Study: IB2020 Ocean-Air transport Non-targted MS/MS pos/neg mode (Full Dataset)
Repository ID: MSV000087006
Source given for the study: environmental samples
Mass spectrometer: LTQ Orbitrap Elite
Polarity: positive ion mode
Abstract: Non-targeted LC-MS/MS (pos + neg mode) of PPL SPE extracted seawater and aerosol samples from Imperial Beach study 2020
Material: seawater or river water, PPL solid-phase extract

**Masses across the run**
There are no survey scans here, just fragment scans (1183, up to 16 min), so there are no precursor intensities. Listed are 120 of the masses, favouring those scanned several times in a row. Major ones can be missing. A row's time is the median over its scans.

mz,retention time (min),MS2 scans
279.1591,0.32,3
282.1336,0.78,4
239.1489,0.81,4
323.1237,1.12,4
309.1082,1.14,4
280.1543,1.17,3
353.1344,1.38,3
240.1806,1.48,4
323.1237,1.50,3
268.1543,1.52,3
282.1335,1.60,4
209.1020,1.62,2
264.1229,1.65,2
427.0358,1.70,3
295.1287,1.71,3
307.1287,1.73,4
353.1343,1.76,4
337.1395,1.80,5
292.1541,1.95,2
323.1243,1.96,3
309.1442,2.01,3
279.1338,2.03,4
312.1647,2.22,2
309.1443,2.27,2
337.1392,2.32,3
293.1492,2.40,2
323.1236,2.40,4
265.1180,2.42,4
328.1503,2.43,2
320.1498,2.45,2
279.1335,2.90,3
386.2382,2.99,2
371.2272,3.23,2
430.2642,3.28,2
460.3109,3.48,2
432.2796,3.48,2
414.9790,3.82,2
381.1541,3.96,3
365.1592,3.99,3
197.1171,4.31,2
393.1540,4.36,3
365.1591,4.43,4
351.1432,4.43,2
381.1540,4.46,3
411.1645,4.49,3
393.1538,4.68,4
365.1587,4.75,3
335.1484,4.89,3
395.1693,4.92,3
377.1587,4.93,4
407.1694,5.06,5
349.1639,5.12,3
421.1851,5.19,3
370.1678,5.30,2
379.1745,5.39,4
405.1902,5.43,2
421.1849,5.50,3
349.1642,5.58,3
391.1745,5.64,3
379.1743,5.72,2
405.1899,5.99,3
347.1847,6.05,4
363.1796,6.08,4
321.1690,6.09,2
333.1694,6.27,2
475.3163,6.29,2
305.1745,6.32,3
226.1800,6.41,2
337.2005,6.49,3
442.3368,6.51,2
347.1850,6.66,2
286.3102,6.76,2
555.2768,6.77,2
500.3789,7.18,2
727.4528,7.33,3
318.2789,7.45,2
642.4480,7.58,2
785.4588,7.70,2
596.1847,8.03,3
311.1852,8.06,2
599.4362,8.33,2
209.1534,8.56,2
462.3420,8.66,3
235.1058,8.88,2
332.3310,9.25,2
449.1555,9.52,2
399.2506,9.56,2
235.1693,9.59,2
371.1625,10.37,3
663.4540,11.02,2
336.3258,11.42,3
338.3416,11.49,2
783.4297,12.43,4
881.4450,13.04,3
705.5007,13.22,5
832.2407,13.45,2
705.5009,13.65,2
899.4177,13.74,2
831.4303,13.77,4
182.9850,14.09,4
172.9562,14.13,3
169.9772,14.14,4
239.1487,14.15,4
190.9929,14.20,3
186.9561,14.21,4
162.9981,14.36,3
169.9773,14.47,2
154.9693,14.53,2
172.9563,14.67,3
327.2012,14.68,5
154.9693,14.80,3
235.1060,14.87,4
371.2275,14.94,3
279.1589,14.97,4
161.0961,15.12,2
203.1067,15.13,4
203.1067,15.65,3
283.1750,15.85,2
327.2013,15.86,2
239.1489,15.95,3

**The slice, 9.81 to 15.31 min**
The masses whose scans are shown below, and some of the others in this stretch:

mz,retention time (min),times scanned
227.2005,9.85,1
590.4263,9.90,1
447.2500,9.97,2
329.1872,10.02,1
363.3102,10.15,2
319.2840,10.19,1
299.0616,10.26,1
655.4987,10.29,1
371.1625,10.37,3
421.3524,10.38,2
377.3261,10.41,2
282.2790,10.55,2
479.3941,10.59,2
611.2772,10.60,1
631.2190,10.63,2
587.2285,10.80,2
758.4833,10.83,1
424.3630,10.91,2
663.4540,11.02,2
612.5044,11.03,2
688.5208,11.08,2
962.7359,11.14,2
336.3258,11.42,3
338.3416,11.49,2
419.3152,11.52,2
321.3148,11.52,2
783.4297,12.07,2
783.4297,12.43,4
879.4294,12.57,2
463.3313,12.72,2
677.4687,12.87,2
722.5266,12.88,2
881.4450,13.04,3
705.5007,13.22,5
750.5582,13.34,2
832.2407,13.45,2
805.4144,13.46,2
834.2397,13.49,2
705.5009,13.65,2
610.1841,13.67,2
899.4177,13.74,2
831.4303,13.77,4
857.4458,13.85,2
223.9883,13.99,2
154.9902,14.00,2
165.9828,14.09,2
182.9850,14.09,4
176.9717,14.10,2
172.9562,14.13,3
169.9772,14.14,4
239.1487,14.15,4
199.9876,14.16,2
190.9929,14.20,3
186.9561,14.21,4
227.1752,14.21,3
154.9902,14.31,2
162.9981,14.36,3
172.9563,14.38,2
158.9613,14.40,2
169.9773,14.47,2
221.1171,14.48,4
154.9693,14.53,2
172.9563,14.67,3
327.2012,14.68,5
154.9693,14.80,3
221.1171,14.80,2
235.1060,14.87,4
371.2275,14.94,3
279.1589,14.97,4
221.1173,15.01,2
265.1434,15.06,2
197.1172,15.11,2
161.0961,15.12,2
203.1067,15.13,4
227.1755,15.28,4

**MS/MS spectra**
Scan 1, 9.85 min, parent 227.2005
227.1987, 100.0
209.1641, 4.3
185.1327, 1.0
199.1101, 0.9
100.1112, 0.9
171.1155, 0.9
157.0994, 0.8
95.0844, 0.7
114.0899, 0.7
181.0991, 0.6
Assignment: Best ion formula, uncertain: C14H27O2+. A better scan would help confirm this.

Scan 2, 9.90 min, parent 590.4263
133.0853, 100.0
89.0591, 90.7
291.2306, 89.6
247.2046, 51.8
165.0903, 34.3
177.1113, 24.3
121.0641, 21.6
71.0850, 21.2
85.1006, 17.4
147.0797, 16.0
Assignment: [M+NH4]+ of C31H56O9; a weak lead is CCCCCCCCCc1ccc(OCCOCCOCCOCCOCCOCCOCCOCCO)cc1 or something close to it. Likely class: Phenol ethers.
Structure candidates for C31H56O9 [M+NH4]+, most likely first: CCCCCCCCCc1ccc(OCCOCCOCCOCCOCCOCCOCCOCCO)cc1 (30%); CCCCCCC(C)(C)c1ccc(OCCOCCOCCOCCOCCOCCOCCOCCO)cc1 (20%); something else (50%)
Fragment ions: 291.2306: C19H31O2+; 247.2046: C17H27O+; 165.0903: C10H13O2+; 147.0797: C10H11O+; 121.0641: C8H9O+; 85.1006: C6H13+; 71.0850: C5H11+

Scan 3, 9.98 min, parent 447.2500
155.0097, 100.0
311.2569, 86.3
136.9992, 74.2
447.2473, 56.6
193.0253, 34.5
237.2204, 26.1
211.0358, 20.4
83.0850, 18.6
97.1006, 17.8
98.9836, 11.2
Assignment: Best ion formula, uncertain: C22H40O7P+. A better scan would help confirm this.
Fragment ions: 447.2473: C22H40O7P+ precursor; 311.2569: C19H35O3+; 237.2204: C16H29O+; 211.0358: C6H12O6P+; 193.0253: C6H10O5P+; 155.0097: C3H8O5P+; 136.9992: C3H6O4P+; 98.9836: H4O4P+; 97.1006: C7H13+; 83.0850: C6H11+

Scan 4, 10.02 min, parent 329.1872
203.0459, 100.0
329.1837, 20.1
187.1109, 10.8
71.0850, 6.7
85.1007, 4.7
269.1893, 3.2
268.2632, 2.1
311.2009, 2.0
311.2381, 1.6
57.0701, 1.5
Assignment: Formula candidates: C17H30O4P+, score 0.30; C22H26NaO+, score 0.12. Low-mass fragments fit 71.0850 C5H11+.

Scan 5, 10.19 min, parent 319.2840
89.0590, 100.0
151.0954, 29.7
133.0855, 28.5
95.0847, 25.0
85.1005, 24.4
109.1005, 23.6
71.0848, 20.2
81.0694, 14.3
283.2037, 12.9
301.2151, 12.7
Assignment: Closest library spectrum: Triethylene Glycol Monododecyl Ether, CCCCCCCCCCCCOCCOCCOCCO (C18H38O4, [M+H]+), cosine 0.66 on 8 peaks; too weak to name it. Formula candidates: C18H39O4+, score 0.83. Top candidate: [M+H]+ of C18H38O4. Assuming C18H39O4+: fragment formulas: 151.0954 C6H15O4+, 109.1005 C8H13+, 95.0847 C7H11+, 85.1005 C6H13+, 81.0694 C6H9+, 71.0848 C5H11+.

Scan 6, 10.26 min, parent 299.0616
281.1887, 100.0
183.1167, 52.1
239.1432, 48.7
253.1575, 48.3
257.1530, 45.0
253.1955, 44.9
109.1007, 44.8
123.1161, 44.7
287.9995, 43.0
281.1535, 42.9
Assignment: Unknown.

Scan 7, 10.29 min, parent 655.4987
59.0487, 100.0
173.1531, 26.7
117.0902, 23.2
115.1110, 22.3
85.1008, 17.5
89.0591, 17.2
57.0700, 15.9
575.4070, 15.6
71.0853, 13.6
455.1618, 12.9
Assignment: C34H71O11+; most likely C34H70O11 as [M+H]+. No structure assigned. Likely class: Organooxygen compounds. A better scan would help confirm this.
Structure candidates for C34H70O11 [M+H]+, most likely first: CCCCOC(C)COC(C)COC(C)COC(C)COC(C)COC(C)COC(C)COC(C)COC(C)COC(C)CO (21%); CCCCOCC(C)OCC(C)OCC(C)OCC(C)OCC(C)OCC(C)OCC(C)OCC(C)OCC(C)OCC(C)O (in silico) (6%); something else (73%)
Fragment ions: 173.1531: C10H21O2+; 117.0902: C6H13O2+; 115.1110: C7H15O+; 89.0591: C4H9O2+; 85.1008: C6H13+; 71.0853: C5H11+; 59.0487: C3H7O+; 57.0700: C4H9+

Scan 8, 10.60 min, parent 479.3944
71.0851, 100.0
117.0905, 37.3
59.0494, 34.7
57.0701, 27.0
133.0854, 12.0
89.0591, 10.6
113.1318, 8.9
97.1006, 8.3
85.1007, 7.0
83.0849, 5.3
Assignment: Composition C26H55O7+; not identified further. Likely class: Organooxygen compounds.
Fragment ions: 117.0905: C6H13O2+; 113.1318: C8H17+; 97.1006: C7H13+; 85.1007: C6H13+; 83.0849: C6H11+; 71.0851: C5H11+; 59.0494: C3H7O+; 57.0701: C4H9+

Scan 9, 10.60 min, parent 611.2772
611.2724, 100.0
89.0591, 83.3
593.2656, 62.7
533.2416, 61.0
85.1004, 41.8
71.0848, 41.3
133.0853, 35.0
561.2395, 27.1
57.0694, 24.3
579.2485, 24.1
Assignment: Formula candidates: C34H44O8P+, score 0.56. Top candidate: [M+H]+ of C34H43O8P. Assuming C34H44O8P+: assigned product ions: 593.2656 C34H42O7P+, 579.2485 C33H40O7P+, 561.2395 C33H38O6P+, 533.2416 C32H38O5P+, 85.1004 C6H13+, 71.0848 C5H11+, 57.0694 C4H9+. Mass differences fit H2O to 593.2656, CH4O to 579.2485.

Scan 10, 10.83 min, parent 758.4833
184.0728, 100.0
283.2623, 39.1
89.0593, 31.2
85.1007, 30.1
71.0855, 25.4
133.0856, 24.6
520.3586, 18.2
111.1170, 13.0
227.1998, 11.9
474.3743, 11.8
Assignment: Low-mass fragments fit 133.0856 C6H13O3+, 89.0593 C4H9O2+, 85.1007 C6H13+, 71.0855 C5H11+.

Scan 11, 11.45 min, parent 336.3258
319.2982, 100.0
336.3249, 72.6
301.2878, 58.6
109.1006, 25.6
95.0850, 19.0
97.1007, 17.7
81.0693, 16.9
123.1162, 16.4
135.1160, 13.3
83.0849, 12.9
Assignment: Composition C22H42NO+; not identified further.
Fragment ions: 336.3249: C22H42NO+ precursor; 319.2982: C22H39O+; 301.2878: C22H37+; 135.1160: C10H15+; 123.1162: C9H15+; 109.1006: C8H13+; 97.1007: C7H13+; 95.0850: C7H11+; 83.0849: C6H11+; 81.0693: C6H9+

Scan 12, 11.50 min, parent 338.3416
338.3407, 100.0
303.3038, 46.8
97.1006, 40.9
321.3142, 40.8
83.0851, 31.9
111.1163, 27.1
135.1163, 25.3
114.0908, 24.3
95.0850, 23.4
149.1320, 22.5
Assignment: [M+H]+ of FA 22:1 amide, C22H43NO; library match, given at the level the spectrum supports. (fatty acid amide).
Fragment ions: 338.3407: C22H44NO+ precursor; 321.3142: C22H41O+; 303.3038: C22H39+; 149.1320: C11H17+; 135.1163: C10H15+; 114.0908: C6H12NO+; 111.1163: C8H15+; 97.1006: C7H13+; 95.0850: C7H11+; 83.0851: C6H11+

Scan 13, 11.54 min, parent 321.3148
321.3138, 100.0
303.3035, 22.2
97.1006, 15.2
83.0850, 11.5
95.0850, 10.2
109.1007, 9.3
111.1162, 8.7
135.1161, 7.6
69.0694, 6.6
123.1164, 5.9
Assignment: Elutes with scan 12, and the two masses fit one molecule, C22H43NO, as [M+H]+ there and [M+H-NH3]+ here. The ion is then C22H41O+.
Fragment ions: 321.3138: C22H41O+ precursor; 303.3035: C22H39+; 135.1161: C10H15+; 123.1164: C9H15+; 111.1162: C8H15+; 109.1007: C8H13+; 97.1006: C7H13+; 95.0850: C7H11+; 83.0850: C6H11+; 69.0694: C5H9+

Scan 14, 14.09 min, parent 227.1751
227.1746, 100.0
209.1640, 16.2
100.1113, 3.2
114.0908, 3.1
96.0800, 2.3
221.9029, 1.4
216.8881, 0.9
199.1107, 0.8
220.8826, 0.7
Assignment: Composition C12H23N2O2+; not identified further.
Fragment ions: 227.1746: C12H23N2O2+ precursor; 209.1640: C12H21N2O+; 114.0908: C6H12NO+; 100.1113: C6H14N+; 96.0800: C6H10N+

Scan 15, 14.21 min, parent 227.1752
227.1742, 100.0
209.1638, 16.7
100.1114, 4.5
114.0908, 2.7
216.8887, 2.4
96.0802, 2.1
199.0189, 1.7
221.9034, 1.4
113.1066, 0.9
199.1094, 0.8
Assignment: C12H23N2O2+; most likely C12H22N2O2 as [M+H]+. No structure assigned.
Structure candidates for C12H22N2O2 [M+H]+, most likely first: 1,8-diazacyclotetradeca-7,14-diene-7,14-diol, OC1=NCCCCCC(O)=NCCCCC1 (26%); 1,8-diazacyclotetradecane-2,7-dione, O=C1CCCCC(=O)NCCCCCCN1 (11%); 6-(3,4,5,6-tetrahydro-2H-azepin-7-ylamino)hexanoic acid, O=C(O)CCCCCNC1=NCCCCC1 (6%); something else (57%)
Fragment ions: 227.1742: C12H23N2O2+ precursor; 209.1638: C12H21N2O+; 114.0908: C6H12NO+; 113.1066: C6H13N2+; 100.1114: C6H14N+; 96.0802: C6H10N+

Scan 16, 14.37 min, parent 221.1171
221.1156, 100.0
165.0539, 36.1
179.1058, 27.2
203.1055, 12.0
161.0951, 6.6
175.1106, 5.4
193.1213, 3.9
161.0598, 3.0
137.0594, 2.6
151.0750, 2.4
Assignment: Composition C13H17O3+; not identified further.
Fragment ions: 221.1156: C13H17O3+ precursor; 203.1055: C13H15O2+; 193.1213: C12H17O2+; 179.1058: C11H15O2+; 175.1106: C12H15O+; 165.0539: C9H9O3+; 161.0951: C11H13O+; 161.0598: C10H9O2+; 151.0750: C9H11O2+; 137.0594: C8H9O2+

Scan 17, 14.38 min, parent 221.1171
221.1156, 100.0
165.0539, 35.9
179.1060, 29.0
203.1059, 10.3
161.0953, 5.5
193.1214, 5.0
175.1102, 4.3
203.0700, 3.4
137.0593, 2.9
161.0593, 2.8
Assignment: Composition C13H17O3+; not identified further.
Fragment ions: 221.1156: C13H17O3+ precursor; 203.1059: C13H15O2+; 193.1214: C12H17O2+; 179.1060: C11H15O2+; 175.1102: C12H15O+; 165.0539: C9H9O3+; 161.0953: C11H13O+; 161.0593: C10H9O2+; 137.0593: C8H9O2+

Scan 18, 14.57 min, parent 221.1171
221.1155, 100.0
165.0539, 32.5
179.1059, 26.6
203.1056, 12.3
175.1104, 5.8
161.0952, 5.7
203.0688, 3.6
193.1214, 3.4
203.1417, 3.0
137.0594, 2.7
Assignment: Composition C13H17O3+; not identified further.
Fragment ions: 221.1155: C13H17O3+ precursor; 203.1056: C13H15O2+; 193.1214: C12H17O2+; 179.1059: C11H15O2+; 175.1104: C12H15O+; 165.0539: C9H9O3+; 161.0952: C11H13O+; 137.0594: C8H9O2+

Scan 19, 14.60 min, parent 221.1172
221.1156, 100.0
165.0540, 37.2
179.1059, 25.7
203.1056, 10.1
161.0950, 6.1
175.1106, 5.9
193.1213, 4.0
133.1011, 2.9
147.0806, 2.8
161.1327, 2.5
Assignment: Composition C13H17O3+; not identified further.
Fragment ions: 221.1156: C13H17O3+ precursor; 203.1056: C13H15O2+; 193.1213: C12H17O2+; 179.1059: C11H15O2+; 175.1106: C12H15O+; 165.0540: C9H9O3+; 161.0950: C11H13O+; 147.0806: C10H11O+; 133.1011: C10H13+

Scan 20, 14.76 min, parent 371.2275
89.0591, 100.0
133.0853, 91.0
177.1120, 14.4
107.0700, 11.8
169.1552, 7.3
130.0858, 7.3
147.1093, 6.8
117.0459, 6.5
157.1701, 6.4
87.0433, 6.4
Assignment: [M+H]+ of C16H34O9: Octaethylene glycol, OCCOCCOCCOCCOCCOCCOCCOCCO, or an isomer much like it. Likely class: Organooxygen compounds.
Structure candidates for C16H34O9 [M+H]+, most likely first: Octaethylene glycol, OCCOCCOCCOCCOCCOCCOCCOCCO (45%); something else (55%)
Fragment ions: 177.1120: C8H17O4+; 133.0853: C6H13O3+; 107.0700: C4H11O3+; 89.0591: C4H9O2+; 87.0433: C4H7O2+

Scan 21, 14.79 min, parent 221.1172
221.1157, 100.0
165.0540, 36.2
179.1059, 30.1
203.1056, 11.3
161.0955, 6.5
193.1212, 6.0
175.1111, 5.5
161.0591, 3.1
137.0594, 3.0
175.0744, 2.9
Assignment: Composition C13H17O3+; not identified further.
Fragment ions: 221.1157: C13H17O3+ precursor; 203.1056: C13H15O2+; 193.1212: C12H17O2+; 179.1059: C11H15O2+; 175.1111: C12H15O+; 175.0744: C11H11O2+; 165.0540: C9H9O3+; 161.0955: C11H13O+; 161.0591: C10H9O2+; 137.0594: C8H9O2+

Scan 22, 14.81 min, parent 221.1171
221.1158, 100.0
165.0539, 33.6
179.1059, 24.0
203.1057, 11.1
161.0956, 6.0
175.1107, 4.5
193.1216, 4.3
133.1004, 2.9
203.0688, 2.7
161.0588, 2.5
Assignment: Composition C13H17O3+; not identified further.
Fragment ions: 221.1158: C13H17O3+ precursor; 203.1057: C13H15O2+; 193.1216: C12H17O2+; 179.1059: C11H15O2+; 175.1107: C12H15O+; 165.0539: C9H9O3+; 161.0956: C11H13O+; 161.0588: C10H9O2+; 133.1004: C10H13+

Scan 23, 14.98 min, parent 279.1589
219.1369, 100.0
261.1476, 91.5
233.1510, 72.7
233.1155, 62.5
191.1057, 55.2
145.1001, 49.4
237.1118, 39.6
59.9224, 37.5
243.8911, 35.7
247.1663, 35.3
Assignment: Composition C16H23O4+; not identified further.
Fragment ions: 261.1476: C16H21O3+; 237.1118: C13H17O4+; 233.1155: C14H17O3+; 219.1369: C14H19O2+; 191.1057: C12H15O2+; 145.1001: C11H13+

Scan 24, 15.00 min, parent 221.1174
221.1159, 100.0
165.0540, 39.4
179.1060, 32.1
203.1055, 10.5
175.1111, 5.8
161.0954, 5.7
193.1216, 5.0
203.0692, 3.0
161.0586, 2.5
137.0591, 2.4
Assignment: Composition C13H17O3+; not identified further.
Fragment ions: 221.1159: C13H17O3+ precursor; 203.1055: C13H15O2+; 193.1216: C12H17O2+; 179.1060: C11H15O2+; 175.1111: C12H15O+; 165.0540: C9H9O3+; 161.0954: C11H13O+; 161.0586: C10H9O2+; 137.0591: C8H9O2+

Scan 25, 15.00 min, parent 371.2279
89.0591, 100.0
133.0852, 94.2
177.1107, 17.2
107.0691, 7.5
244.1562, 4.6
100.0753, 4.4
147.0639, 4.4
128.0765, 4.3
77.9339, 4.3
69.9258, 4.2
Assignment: [M+H]+ of C16H34O9: Octaethylene glycol, OCCOCCOCCOCCOCCOCCOCCOCCO, or an isomer much like it. Likely class: Organooxygen compounds.
Structure candidates for C16H34O9 [M+H]+, most likely first: Octaethylene glycol, OCCOCCOCCOCCOCCOCCOCCOCCO (45%); something else (55%)
Fragment ions: 177.1107: C8H17O4+; 147.0639: C6H11O4+; 133.0852: C6H13O3+; 107.0691: C4H11O3+; 89.0591: C4H9O2+

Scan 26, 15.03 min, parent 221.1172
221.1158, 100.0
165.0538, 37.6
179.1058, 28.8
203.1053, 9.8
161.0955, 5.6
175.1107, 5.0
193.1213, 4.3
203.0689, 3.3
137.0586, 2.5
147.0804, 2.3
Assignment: Composition C13H17O3+; not identified further.
Fragment ions: 221.1158: C13H17O3+ precursor; 203.1053: C13H15O2+; 193.1213: C12H17O2+; 179.1058: C11H15O2+; 175.1107: C12H15O+; 165.0538: C9H9O3+; 161.0955: C11H13O+; 147.0804: C10H11O+; 137.0586: C8H9O2+

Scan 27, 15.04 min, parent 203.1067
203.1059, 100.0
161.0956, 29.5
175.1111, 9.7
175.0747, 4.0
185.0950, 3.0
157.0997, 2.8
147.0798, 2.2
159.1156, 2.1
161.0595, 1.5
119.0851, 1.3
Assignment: Composition C13H15O2+; not identified further.
Fragment ions: 203.1059: C13H15O2+ precursor; 185.0950: C13H13O+; 175.1111: C12H15O+; 175.0747: C11H11O2+; 161.0956: C11H13O+; 161.0595: C10H9O2+; 159.1156: C12H15+; 157.0997: C12H13+; 147.0798: C10H11O+; 119.0851: C9H11+

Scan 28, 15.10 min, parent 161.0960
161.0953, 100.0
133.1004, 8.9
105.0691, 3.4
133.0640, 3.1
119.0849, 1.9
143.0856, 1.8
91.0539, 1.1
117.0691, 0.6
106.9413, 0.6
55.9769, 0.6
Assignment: Composition C11H13O+; not identified further. May be an in-source fragment.
Fragment ions: 161.0953: C11H13O+ precursor; 143.0856: C11H11+; 133.1004: C10H13+; 133.0640: C9H9O+; 119.0849: C9H11+; 117.0691: C9H9+; 105.0691: C8H9+; 91.0539: C7H7+

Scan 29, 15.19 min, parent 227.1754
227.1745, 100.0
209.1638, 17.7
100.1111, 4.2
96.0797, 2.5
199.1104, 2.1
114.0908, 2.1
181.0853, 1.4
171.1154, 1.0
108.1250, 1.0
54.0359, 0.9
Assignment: C12H23N2O2+; most likely C12H22N2O2 as [M+H]+. No structure assigned.
Structure candidates for C12H22N2O2 [M+H]+, most likely first: 1,8-diazacyclotetradeca-7,14-diene-7,14-diol, OC1=NCCCCCC(O)=NCCCCC1 (27%); 1,8-diazacyclotetradecane-2,7-dione, O=C1CCCCC(=O)NCCCCCCN1 (11%); 6-(3,4,5,6-tetrahydro-2H-azepin-7-ylamino)hexanoic acid, O=C(O)CCCCCNC1=NCCCCC1 (6%); something else (56%)
Fragment ions: 227.1745: C12H23N2O2+ precursor; 209.1638: C12H21N2O+; 114.0908: C6H12NO+; 100.1111: C6H14N+; 96.0797: C6H10N+

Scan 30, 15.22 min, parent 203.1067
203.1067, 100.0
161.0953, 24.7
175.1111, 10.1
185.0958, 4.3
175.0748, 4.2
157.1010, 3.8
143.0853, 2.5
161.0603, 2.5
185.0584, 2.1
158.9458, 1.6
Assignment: Composition C13H15O2+; not identified further.
Fragment ions: 203.1067: C13H15O2+ precursor; 185.0958: C13H13O+; 175.1111: C12H15O+; 175.0748: C11H11O2+; 161.0953: C11H13O+; 157.1010: C12H13+; 143.0853: C11H11+

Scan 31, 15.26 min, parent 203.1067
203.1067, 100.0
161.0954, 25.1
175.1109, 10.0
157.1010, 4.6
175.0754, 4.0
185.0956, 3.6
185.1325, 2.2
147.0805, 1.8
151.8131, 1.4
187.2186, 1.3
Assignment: Composition C13H15O2+; not identified further.
Fragment ions: 203.1067: C13H15O2+ precursor; 185.0956: C13H13O+; 175.1109: C12H15O+; 175.0754: C11H11O2+; 161.0954: C11H13O+; 157.1010: C12H13+; 147.0805: C10H11O+

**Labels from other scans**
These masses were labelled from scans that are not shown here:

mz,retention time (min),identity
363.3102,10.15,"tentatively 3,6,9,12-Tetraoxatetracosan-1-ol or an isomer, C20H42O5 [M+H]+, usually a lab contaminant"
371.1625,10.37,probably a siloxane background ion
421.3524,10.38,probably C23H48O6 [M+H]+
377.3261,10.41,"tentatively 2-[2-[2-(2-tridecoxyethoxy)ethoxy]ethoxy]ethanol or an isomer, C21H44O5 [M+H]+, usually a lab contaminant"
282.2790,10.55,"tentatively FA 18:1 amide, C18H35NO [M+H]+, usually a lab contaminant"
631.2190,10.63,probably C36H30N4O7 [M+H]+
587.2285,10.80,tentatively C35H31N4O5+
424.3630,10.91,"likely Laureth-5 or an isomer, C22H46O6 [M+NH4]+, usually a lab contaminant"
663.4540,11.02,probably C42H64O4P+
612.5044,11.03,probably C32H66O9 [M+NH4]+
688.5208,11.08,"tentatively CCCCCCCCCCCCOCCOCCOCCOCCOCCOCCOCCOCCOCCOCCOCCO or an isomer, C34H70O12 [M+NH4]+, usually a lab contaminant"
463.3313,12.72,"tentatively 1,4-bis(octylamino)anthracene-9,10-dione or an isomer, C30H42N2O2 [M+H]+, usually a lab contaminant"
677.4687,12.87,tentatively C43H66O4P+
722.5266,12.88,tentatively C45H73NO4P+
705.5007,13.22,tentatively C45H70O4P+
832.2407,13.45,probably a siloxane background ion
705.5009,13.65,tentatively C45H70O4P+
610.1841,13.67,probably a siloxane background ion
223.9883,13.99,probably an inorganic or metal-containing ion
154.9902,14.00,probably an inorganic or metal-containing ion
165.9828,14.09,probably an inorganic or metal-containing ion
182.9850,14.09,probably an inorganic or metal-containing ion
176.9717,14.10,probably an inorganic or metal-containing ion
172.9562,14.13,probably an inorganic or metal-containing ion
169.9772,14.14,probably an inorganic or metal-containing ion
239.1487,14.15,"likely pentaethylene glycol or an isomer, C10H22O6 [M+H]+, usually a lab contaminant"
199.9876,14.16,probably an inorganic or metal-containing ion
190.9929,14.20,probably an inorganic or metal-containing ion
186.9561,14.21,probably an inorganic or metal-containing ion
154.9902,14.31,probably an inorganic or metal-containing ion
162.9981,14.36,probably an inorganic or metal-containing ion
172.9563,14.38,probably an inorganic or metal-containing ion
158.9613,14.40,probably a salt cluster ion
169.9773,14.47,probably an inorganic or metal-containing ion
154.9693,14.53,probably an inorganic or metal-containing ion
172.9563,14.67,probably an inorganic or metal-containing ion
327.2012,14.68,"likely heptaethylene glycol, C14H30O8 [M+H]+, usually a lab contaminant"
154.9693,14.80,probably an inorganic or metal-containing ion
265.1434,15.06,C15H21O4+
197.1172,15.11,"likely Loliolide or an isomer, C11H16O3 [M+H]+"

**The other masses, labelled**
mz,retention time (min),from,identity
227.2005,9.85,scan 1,tentatively C14H27O2+
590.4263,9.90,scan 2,"tentatively CCCCCCCCCc1ccc(OCCOCCOCCOCCOCCOCCOCCOCCO)cc1 or an isomer, C31H56O9 [M+NH4]+, usually a lab contaminant"
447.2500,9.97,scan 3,tentatively C22H40O7P+
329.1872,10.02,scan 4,unknown
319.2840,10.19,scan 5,unknown
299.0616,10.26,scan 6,unknown
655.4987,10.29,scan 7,probably C34H70O11 [M+H]+
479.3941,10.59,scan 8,C26H55O7+
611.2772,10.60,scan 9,unknown
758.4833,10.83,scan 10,unknown
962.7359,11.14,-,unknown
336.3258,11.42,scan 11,C22H42NO+
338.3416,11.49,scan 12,"putatively FA 22:1 amide, C22H43NO [M+H]+, usually a lab contaminant"
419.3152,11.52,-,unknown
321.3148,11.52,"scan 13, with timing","probably [M+H-NH3]+ of the molecule that gives 338.3416 (putatively FA 22:1 amide), usually a lab contaminant"
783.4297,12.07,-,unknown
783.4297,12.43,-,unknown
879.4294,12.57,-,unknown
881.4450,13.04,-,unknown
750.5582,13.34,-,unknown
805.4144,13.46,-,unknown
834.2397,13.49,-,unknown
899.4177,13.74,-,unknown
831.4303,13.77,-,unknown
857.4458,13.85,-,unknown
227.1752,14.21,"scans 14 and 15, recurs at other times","probably C12H22N2O2 [M+H]+ (perhaps background, or a peak's tail)"
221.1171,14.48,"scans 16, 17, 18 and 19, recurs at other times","C13H17O3+ (perhaps background, or a peak's tail)"
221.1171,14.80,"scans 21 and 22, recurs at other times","C13H17O3+ (perhaps background, or a peak's tail)"
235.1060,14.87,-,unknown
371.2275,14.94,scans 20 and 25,"Octaethylene glycol or an isomer, C16H34O9 [M+H]+, usually a lab contaminant"
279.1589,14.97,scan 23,C16H23O4+
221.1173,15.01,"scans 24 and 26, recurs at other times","C13H17O3+ (perhaps background, or a peak's tail)"
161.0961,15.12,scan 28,C11H13O+
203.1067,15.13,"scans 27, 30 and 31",C13H15O2+
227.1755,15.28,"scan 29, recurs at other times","probably C12H22N2O2 [M+H]+ (perhaps background, or a peak's tail)"

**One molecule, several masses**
- At 11.49 min, 2 masses probably come from one molecule, putatively FA 22:1 amide (C22H43NO), usually a lab contaminant: 338.3416 [M+H]+ and 321.3148 [M+H-NH3]+.